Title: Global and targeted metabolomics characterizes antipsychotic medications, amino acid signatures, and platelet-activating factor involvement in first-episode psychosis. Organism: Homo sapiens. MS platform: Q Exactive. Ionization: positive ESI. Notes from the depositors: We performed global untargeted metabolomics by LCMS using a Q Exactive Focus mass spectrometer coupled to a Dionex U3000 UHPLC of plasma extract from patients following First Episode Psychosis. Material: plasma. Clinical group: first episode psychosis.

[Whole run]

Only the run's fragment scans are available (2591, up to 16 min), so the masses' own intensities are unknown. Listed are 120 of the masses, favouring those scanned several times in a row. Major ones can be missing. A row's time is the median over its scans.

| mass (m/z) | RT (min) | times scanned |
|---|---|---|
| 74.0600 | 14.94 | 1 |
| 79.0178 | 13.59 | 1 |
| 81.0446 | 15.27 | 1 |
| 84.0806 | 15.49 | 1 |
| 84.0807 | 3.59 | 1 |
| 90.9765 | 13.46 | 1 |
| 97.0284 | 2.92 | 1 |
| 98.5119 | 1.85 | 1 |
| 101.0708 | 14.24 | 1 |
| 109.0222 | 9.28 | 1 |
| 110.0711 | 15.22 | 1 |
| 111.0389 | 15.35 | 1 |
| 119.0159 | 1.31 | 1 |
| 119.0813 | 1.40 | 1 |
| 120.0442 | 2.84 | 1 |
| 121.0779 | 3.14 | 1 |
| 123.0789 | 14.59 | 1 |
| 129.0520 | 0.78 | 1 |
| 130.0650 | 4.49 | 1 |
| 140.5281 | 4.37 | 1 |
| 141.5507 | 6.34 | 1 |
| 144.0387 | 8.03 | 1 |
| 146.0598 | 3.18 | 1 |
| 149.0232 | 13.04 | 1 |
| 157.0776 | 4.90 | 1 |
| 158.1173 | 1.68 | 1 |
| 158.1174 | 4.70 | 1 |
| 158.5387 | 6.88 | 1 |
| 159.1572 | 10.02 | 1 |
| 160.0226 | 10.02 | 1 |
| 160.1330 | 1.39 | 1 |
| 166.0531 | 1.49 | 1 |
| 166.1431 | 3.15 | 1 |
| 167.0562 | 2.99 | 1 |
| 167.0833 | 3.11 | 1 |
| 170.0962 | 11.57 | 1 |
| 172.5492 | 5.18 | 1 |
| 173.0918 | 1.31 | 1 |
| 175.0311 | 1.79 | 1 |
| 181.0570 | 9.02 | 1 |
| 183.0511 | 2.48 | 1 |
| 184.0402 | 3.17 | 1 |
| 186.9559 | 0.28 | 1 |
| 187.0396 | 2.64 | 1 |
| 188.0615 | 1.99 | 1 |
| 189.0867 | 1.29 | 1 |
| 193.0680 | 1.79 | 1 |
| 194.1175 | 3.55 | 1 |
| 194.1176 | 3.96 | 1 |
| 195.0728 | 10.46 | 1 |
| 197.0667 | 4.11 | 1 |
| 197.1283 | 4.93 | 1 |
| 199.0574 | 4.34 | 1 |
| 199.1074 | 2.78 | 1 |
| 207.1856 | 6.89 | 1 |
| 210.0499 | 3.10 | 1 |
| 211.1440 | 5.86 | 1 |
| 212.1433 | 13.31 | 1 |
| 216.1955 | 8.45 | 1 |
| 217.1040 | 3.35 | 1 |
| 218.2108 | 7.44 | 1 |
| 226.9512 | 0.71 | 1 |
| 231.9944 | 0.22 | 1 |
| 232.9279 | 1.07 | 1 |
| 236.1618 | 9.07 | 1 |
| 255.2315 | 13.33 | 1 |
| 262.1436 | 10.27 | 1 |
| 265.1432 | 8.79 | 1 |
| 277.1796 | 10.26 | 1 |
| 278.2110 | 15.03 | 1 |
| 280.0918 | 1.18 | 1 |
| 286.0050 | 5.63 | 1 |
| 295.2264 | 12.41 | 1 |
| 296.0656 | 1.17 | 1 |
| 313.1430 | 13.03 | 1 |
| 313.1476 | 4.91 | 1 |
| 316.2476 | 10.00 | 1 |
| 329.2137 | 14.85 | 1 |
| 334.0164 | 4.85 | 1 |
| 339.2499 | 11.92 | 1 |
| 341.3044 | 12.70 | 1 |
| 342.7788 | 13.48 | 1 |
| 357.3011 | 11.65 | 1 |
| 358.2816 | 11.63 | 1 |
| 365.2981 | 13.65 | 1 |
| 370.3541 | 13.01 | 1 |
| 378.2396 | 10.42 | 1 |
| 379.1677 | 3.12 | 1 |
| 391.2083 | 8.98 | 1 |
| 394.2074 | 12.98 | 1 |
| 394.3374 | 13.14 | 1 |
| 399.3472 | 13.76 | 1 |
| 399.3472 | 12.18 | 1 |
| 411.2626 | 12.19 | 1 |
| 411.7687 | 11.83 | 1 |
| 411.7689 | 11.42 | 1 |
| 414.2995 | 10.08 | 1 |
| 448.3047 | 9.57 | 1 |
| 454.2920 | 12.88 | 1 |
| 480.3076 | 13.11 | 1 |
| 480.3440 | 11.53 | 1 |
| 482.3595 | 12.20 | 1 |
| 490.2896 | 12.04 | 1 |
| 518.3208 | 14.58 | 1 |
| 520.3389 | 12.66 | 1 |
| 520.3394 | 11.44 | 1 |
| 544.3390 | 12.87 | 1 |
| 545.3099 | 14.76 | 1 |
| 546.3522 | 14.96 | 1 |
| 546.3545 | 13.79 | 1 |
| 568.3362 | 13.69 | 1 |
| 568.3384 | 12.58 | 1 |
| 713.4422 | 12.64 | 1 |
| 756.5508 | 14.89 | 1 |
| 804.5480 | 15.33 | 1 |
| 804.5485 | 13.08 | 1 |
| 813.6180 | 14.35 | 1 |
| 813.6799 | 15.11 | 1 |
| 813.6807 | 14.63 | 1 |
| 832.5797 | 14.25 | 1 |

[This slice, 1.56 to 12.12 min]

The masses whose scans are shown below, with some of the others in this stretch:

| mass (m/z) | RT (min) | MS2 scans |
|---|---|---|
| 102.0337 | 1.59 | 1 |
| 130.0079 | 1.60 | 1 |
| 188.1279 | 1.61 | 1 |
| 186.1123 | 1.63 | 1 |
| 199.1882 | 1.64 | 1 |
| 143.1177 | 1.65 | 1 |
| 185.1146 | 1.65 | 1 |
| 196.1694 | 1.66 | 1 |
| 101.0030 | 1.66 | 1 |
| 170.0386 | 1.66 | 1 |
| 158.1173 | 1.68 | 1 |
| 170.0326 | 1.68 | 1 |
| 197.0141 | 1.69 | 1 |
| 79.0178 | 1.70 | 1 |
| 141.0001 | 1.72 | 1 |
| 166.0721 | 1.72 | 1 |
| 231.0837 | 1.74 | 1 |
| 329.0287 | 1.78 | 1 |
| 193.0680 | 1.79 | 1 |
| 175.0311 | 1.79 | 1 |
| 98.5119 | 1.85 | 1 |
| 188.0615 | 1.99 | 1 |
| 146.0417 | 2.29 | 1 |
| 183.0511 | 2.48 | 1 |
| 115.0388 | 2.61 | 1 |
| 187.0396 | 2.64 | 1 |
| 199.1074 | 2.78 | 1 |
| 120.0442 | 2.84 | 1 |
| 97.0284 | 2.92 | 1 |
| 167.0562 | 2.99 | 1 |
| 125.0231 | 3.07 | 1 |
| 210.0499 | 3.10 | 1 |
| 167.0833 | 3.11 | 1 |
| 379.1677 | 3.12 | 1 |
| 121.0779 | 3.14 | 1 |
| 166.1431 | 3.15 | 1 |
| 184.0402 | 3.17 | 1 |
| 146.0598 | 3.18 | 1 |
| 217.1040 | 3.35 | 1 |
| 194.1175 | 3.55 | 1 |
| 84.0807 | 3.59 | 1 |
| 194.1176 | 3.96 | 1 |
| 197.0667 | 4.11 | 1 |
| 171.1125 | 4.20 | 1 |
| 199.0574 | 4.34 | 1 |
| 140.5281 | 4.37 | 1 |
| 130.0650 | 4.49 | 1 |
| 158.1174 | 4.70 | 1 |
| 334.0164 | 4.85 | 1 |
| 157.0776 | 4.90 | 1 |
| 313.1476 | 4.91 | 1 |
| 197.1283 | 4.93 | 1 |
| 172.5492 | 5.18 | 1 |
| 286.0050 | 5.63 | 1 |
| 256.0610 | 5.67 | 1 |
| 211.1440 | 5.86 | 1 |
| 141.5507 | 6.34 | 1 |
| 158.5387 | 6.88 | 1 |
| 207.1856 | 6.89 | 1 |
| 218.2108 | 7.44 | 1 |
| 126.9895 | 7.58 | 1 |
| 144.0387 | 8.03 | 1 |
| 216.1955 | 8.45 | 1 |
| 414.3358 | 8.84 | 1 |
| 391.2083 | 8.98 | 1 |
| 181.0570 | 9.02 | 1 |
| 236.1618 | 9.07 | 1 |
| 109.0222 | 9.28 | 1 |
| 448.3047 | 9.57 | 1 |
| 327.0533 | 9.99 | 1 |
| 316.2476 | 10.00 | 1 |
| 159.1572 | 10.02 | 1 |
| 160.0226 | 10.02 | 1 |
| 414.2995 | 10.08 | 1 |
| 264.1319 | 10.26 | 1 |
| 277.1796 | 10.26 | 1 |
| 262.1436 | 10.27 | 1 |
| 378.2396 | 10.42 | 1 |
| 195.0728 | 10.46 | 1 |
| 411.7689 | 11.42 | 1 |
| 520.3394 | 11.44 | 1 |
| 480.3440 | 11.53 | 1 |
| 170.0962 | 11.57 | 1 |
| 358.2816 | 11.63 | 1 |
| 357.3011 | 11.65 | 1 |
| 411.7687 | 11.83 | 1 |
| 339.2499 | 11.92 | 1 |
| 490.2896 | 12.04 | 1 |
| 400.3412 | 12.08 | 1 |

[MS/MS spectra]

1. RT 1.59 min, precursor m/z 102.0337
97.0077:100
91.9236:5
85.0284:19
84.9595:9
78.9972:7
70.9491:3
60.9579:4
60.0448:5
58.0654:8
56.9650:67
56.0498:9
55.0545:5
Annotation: No confident formula. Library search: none.

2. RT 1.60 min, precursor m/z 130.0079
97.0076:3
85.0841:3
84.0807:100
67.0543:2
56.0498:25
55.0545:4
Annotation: No confident formula. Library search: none.

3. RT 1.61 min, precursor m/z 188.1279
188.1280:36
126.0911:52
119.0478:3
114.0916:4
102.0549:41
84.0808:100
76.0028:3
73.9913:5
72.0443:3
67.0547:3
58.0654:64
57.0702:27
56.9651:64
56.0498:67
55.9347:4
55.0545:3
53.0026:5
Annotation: Ion formula probably C9H18NO3+. Estimated probability 0.87.
Fragment ions: m/z 53.0026 C3HO+ | m/z 56.0498 C3H6N+ | m/z 57.0702 C4H9+ | m/z 58.0654 C3H8N+ | m/z 84.0808 C5H10N+ | m/z 102.0549 C4H8NO2+ | m/z 126.0911 C7H12NO+ | m/z 188.1280 precursor

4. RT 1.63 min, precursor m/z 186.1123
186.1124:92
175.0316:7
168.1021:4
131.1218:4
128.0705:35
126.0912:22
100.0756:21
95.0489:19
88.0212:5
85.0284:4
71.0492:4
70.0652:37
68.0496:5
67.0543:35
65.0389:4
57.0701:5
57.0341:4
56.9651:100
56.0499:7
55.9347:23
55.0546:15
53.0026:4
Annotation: C9H16NO3+; most likely C9H15NO3 as [M+H]+. No structure assigned. A better scan would help confirm this. Estimated probability 0.73.
Fragment ions: m/z 53.0026 C3HO+ | m/z 55.0546 C4H7+ | m/z 56.0499 C3H6N+ | m/z 57.0701 C4H9+ | m/z 65.0389 C5H5+ | m/z 67.0543 C5H7+ | m/z 68.0496 C4H6N+ | m/z 70.0652 C4H8N+ | m/z 85.0284 C4H5O2+ | m/z 95.0489 C6H7O+ | m/z 100.0756 C5H10NO+ | m/z 126.0912 C7H12NO+ | m/z 128.0705 C6H10NO2+ | m/z 168.1021 C9H14NO2+ | m/z 186.1124 precursor

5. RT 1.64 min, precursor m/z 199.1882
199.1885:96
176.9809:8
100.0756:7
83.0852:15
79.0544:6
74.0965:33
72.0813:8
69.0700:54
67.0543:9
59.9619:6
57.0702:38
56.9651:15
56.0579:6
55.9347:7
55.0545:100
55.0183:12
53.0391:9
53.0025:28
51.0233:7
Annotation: Small ions: 74.0965 C4H12N+. No confident formula. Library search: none.

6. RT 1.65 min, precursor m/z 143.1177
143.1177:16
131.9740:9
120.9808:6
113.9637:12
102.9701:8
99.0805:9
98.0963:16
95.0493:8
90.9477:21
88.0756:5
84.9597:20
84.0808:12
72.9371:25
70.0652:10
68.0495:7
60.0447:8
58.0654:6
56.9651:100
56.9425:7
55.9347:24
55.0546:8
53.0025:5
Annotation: Ion formula probably C7H15N2O+. Possibly formed in the source. Some main peaks are unassigned, so the spectrum may be mixed.

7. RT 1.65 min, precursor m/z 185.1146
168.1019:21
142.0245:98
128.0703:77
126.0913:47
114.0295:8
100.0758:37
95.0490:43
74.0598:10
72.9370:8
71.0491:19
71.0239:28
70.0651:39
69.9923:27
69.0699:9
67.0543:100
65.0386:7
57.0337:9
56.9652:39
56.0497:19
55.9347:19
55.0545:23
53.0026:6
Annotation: Small ions: 128.0703 C6H10NO2+, 126.0913 C7H12NO+. No confident formula. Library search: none.

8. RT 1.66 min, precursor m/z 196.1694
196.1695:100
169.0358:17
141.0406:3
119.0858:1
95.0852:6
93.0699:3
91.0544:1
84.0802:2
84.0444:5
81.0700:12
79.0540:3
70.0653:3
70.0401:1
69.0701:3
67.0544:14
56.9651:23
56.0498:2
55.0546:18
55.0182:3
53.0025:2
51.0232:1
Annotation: C12H22NO+; most likely C12H21NO as [M+H]+. No structure assigned. Estimated probability 0.82.
Fragment ions: m/z 51.0232 C4H3+ | m/z 53.0025 C3HO+ | m/z 55.0182 C3H3O+ | m/z 55.0546 C4H7+ | m/z 56.0498 C3H6N+ | m/z 67.0544 C5H7+ | m/z 69.0701 C5H9+ | m/z 70.0653 C4H8N+ | m/z 79.0540 C6H7+ | m/z 81.0700 C6H9+ | m/z 84.0444 C4H6NO+ | m/z 84.0802 C5H10N+ | m/z 91.0544 C7H7+ | m/z 93.0699 C7H9+ | m/z 95.0852 C7H11+ | m/z 119.0858 C9H11+ | m/z 196.1695 precursor

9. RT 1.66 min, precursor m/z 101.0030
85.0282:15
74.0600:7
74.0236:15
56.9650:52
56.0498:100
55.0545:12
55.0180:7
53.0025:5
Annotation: Composition C2H6NaOS+; not identified further. This ion alone may not settle the call. Some main peaks are unassigned, so the spectrum may be mixed.

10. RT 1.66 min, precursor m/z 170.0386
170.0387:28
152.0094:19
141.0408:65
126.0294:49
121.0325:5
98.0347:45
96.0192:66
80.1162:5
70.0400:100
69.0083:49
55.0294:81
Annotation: [M+H]+ of C5H4N4O3, probably Uric acid, O=c1[nH]c(=O)c2[nH]c(O)nc2[nH]1. The selected precursor is its M+1 isotope peak. Estimated probability 0.81.

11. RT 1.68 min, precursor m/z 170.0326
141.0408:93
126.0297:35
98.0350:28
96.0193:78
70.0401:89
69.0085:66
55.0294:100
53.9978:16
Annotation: Small ions: 98.0350 C3H4N3O+, 96.0193 C3H2N3O+, 70.0401 C2H4N3+, 69.0085 C2HN2O+, 55.0294 C2H3N2+. No confident formula. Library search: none.

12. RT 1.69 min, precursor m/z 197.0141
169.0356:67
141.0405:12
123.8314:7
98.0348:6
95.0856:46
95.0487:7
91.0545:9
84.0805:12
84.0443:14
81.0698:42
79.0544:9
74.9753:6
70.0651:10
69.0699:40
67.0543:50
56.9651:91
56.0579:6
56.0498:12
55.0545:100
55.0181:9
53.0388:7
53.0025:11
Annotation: Small ions: 98.0348 C3H4N3O+. No confident formula. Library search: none.

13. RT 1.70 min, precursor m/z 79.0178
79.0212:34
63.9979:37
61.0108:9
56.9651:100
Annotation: Composition C5H3O+; not identified further. This ion alone may not settle the call. Some main peaks are unassigned, so the spectrum may be mixed.

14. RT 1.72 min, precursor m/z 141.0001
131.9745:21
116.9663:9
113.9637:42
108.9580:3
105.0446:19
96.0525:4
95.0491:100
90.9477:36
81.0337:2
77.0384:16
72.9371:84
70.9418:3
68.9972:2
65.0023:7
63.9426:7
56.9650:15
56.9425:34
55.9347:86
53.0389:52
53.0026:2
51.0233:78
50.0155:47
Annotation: Composition C6H5O2S+; not identified further. Some main peaks are unassigned, so the spectrum may be mixed.

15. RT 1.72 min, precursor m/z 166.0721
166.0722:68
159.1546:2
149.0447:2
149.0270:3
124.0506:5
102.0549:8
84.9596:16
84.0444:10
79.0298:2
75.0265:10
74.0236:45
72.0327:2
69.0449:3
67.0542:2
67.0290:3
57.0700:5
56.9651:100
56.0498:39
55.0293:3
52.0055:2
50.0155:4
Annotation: Ion formula probably C6H8N5O+. This spectrum alone may not be enough to confirm it.

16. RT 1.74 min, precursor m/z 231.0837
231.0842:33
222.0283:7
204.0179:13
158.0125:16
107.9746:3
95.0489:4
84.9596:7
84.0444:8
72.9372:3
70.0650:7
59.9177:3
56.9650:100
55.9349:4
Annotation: Small ions: 84.0444 C4H6NO+, 70.0650 C4H8N+. No confident formula. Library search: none.

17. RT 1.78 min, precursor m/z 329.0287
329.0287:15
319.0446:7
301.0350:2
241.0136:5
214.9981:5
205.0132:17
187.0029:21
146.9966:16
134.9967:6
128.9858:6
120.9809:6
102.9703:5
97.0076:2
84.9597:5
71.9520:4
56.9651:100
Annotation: Likely inorganic or metal-containing ion. Estimated probability 0.80.

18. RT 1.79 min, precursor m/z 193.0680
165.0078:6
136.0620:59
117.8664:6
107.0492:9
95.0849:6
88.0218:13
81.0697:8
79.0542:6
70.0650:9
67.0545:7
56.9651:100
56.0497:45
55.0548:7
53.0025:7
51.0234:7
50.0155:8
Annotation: Small ions: 107.0492 C7H7O+, 95.0849 C7H11+, 81.0697 C6H9+, 79.0542 C6H7+, 70.0650 C4H8N+, 67.0545 C5H7+, 56.0497 C3H6N+, 55.0548 C4H7+, 51.0234 C4H3+. No confident formula. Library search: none.

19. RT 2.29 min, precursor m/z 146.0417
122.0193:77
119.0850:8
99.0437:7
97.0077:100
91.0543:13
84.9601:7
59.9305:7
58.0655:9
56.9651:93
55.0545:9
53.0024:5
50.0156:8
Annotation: No confident formula. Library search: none.

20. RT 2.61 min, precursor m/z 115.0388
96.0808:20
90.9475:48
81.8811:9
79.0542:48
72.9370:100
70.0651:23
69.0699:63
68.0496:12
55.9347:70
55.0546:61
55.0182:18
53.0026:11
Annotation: Precursor loses C2H4O2 to 55.0182. Small ions: 55.0546 C4H7+, 55.0182 C3H3O+. No confident formula. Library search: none.

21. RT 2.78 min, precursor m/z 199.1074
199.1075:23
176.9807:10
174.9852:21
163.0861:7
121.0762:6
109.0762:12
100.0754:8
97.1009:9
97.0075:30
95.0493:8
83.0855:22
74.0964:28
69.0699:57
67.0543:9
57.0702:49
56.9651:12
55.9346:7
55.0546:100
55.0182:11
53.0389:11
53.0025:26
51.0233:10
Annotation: C9H15N2O3+; most likely C9H14N2O3 as [M+H]+. No structure assigned. Estimated probability 0.87.
Fragment ions: m/z 51.0233 C4H3+ | m/z 53.0025 C3HO+ | m/z 53.0389 C4H5+ | m/z 55.0182 C3H3O+ | m/z 55.0546 C4H7+ | m/z 57.0702 C4H9+ | m/z 67.0543 C5H7+ | m/z 69.0699 C5H9+ | m/z 74.0964 C4H12N+ | m/z 83.0855 C6H11+ | m/z 95.0493 C6H7O+ | m/z 97.1009 C7H13+ | m/z 100.0754 C5H10NO+ | m/z 109.0762 C6H9N2+ | m/z 121.0762 C7H9N2+ | m/z 163.0861 C9H11N2O+ | m/z 199.1075 precursor

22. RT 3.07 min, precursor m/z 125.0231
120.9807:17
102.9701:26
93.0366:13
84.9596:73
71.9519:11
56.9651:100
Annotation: Likely inorganic or metal-containing ion. Estimated probability 0.80.

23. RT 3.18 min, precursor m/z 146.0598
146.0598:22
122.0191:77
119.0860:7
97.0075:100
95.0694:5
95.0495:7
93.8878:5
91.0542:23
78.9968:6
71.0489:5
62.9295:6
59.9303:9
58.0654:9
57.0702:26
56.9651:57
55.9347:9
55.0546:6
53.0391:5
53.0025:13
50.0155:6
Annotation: Composition C9H8NO+; not identified further. Some main peaks are unassigned, so the spectrum may be mixed.

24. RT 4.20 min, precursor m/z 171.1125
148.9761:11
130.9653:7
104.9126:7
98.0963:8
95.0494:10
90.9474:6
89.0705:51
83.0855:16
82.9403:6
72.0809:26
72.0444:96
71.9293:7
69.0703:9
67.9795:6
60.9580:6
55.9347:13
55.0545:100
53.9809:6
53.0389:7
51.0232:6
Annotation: C8H15N2O2+; most likely C8H14N2O2 as [M+H]+. No structure assigned. Estimated probability 0.83.
Fragment ions: m/z 51.0232 C4H3+ | m/z 53.0389 C4H5+ | m/z 55.0545 C4H7+ | m/z 69.0703 C5H9+ | m/z 72.0444 C3H6NO+ | m/z 72.0809 C4H10N+ | m/z 83.0855 C6H11+ | m/z 89.0705 C3H9N2O+ | m/z 95.0494 C6H7O+ | m/z 98.0963 C6H12N+
Chance of each structure for C8H14N2O2 [M+H]+: 2-methyl-5-propan-2-yl-2,5-dihydropyrazine-3,6-diol, CC1N=C(O)C(C(C)C)N=C1O: 44% | 3-ethyl-3,6-dimethylpiperazine-2,5-dione, CCC1(C)NC(=O)C(C)NC1=O: 4% | none of these: 52%

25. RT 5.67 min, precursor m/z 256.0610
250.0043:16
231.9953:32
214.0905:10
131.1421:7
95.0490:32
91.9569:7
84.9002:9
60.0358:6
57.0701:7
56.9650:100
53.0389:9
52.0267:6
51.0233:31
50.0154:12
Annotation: Small ions: 53.0389 C4H5+, 51.0233 C4H3+. No confident formula. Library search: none.

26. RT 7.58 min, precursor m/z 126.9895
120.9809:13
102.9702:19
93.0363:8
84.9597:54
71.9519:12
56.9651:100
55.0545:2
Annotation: Likely inorganic or metal-containing ion. Estimated probability 0.80.

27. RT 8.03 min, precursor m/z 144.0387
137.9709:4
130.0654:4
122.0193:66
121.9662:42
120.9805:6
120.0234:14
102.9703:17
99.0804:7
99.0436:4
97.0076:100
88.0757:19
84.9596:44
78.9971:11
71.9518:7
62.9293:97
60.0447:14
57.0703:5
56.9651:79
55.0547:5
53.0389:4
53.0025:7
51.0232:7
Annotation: Small ions: 60.0447 C2H6NO+. No confident formula. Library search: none.

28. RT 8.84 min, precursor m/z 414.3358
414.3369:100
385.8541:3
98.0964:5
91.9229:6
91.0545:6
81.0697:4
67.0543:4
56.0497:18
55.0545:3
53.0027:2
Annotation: C27H44NO2+; most likely C27H43NO2 as [M+H]+. No structure assigned. Estimated probability 0.89.
Fragment ions: m/z 53.0027 C3HO+ | m/z 55.0545 C4H7+ | m/z 56.0497 C3H6N+ | m/z 67.0543 C5H7+ | m/z 81.0697 C6H9+ | m/z 91.0545 C7H7+ | m/z 98.0964 C6H12N+ | m/z 414.3369 precursor
Chance of each structure for C27H43NO2 [M+H]+: Ebeiedinone, CC1CCC2C(C)C3CCC4C(CC5C4CC(=O)C4CC(O)CCC45C)C3CN2C1: 47% | Isorubijervine, CC1CCC2C(C)C3C(CC4C5CC=C6CC(O)CCC6(C)C5CCC43CO)N2C1: 9% | Etioline, CC1CCC(C(C)C2C(O)CC3C4CC=C5CC(O)CCC5(C)C4CCC32C)=NC1: 4% | none of these: 40%

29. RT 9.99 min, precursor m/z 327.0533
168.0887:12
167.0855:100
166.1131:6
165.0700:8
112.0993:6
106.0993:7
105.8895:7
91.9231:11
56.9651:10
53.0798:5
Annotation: Ranked ion formulas (unconfirmed): C14H13ClFN2O4+ 0.39. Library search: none.

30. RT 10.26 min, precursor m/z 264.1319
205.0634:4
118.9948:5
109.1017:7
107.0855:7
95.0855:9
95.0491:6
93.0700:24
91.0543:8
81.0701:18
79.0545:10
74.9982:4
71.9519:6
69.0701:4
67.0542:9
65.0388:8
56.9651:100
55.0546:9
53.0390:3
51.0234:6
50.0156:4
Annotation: Small ions: 109.1017 C8H13+, 107.0855 C8H11+, 95.0855 C7H11+, 95.0491 C6H7O+, 93.0700 C7H9+, 91.0543 C7H7+, 81.0701 C6H9+, 79.0545 C6H7+, 67.0542 C5H7+, 65.0388 C5H5+, 55.0546 C4H7+, 51.0234 C4H3+. No confident formula. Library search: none.

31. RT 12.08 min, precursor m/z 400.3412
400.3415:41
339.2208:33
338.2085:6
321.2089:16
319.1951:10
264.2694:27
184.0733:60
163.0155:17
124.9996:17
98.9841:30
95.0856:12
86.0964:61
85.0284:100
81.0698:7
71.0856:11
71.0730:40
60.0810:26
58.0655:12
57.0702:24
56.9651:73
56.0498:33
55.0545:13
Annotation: Small ions: 95.0856 C7H11+, 86.0964 C5H12N+, 85.0284 C4H5O2+, 81.0698 C6H9+, 71.0856 C5H11+, 60.0810 C3H10N+, 58.0655 C3H8N+, 57.0702 C4H9+, 56.0498 C3H6N+, 55.0545 C4H7+. No confident formula. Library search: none.

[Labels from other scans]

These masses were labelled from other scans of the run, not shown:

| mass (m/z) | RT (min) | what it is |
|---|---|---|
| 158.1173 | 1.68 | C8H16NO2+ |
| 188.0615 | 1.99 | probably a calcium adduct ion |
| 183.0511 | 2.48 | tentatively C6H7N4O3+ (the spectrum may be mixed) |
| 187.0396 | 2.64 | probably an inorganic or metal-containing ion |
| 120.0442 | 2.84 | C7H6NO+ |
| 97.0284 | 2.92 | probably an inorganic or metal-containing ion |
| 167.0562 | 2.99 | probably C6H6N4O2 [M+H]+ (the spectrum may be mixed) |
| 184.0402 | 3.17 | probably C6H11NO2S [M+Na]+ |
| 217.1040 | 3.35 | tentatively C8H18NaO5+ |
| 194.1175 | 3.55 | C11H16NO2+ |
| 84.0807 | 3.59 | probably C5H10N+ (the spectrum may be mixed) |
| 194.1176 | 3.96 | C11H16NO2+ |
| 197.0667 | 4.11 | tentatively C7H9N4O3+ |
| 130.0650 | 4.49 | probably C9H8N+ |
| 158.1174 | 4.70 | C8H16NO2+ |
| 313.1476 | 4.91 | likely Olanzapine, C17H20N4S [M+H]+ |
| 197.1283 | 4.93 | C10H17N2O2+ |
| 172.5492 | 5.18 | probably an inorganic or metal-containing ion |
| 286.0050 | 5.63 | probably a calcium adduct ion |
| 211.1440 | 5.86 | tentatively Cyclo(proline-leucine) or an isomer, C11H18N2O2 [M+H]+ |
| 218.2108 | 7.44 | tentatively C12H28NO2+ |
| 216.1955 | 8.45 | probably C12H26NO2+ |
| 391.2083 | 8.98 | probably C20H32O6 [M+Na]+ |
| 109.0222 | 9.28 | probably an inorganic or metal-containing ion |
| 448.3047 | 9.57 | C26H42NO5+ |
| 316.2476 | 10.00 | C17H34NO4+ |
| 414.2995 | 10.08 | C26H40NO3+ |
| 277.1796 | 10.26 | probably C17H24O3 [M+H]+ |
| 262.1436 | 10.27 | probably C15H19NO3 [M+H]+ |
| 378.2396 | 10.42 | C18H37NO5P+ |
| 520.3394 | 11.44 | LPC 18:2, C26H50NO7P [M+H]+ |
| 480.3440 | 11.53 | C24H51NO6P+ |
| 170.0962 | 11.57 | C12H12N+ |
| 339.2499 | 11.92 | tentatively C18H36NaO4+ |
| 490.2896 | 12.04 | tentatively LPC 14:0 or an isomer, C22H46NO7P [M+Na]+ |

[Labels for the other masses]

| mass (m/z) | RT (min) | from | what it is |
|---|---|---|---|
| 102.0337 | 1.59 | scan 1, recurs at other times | not assigned (perhaps background, or a peak's tail) |
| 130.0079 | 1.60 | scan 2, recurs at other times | not assigned (perhaps background, or a peak's tail) |
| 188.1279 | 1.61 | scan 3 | tentatively C9H18NO3+ |
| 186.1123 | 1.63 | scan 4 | probably C9H15NO3 [M+H]+ |
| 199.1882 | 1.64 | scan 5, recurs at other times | not assigned (perhaps background, or a peak's tail) |
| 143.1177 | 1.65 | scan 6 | tentatively C7H15N2O+ (the spectrum may be mixed) |
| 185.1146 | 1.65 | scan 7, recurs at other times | not assigned (perhaps background, or a peak's tail) |
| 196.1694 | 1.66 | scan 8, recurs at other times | probably C12H21NO [M+H]+ (perhaps background, or a peak's tail) |
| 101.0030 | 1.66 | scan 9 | probably C2H6NaOS+ (the spectrum may be mixed) |
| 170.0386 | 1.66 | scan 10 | perhaps an isotope peak of C5H5N4O3+ |
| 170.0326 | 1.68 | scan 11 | not assigned |
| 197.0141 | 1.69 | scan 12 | not assigned |
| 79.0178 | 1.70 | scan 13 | probably C5H3O+ (the spectrum may be mixed) |
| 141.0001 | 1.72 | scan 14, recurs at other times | probably C6H5O2S+ (the spectrum may be mixed) (perhaps background, or a peak's tail) |
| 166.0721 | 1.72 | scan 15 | tentatively C6H8N5O+ |
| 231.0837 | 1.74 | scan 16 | not assigned |
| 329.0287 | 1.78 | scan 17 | probably an inorganic or metal-containing ion |
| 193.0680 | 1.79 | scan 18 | not assigned |
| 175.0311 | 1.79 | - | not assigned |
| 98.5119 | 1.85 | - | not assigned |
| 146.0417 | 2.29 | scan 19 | not assigned |
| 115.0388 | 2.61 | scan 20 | not assigned |
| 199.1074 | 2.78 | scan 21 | probably C9H14N2O3 [M+H]+ |
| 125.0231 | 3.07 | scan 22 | probably an inorganic or metal-containing ion |
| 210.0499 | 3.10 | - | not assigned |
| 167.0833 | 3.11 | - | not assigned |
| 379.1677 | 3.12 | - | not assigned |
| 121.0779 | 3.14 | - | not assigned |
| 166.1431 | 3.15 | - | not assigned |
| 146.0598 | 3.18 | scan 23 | probably C9H8NO+ (the spectrum may be mixed) |
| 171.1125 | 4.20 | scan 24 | probably C8H14N2O2 [M+H]+ |
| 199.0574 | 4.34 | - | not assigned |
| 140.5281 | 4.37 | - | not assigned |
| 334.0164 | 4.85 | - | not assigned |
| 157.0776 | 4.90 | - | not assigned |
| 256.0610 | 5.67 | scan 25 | not assigned |
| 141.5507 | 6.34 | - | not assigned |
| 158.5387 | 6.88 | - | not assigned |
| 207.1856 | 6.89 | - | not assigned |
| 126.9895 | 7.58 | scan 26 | probably an inorganic or metal-containing ion |
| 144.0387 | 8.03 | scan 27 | not assigned |
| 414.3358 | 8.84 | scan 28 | probably C27H43NO2 [M+H]+ |
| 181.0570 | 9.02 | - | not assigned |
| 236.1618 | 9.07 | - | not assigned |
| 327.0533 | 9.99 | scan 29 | not assigned |
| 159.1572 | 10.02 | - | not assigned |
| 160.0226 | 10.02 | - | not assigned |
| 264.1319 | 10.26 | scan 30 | not assigned |
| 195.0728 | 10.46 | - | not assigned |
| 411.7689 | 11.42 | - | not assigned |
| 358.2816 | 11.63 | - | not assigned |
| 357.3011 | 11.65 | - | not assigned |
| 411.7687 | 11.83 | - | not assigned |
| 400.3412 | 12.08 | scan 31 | not assigned |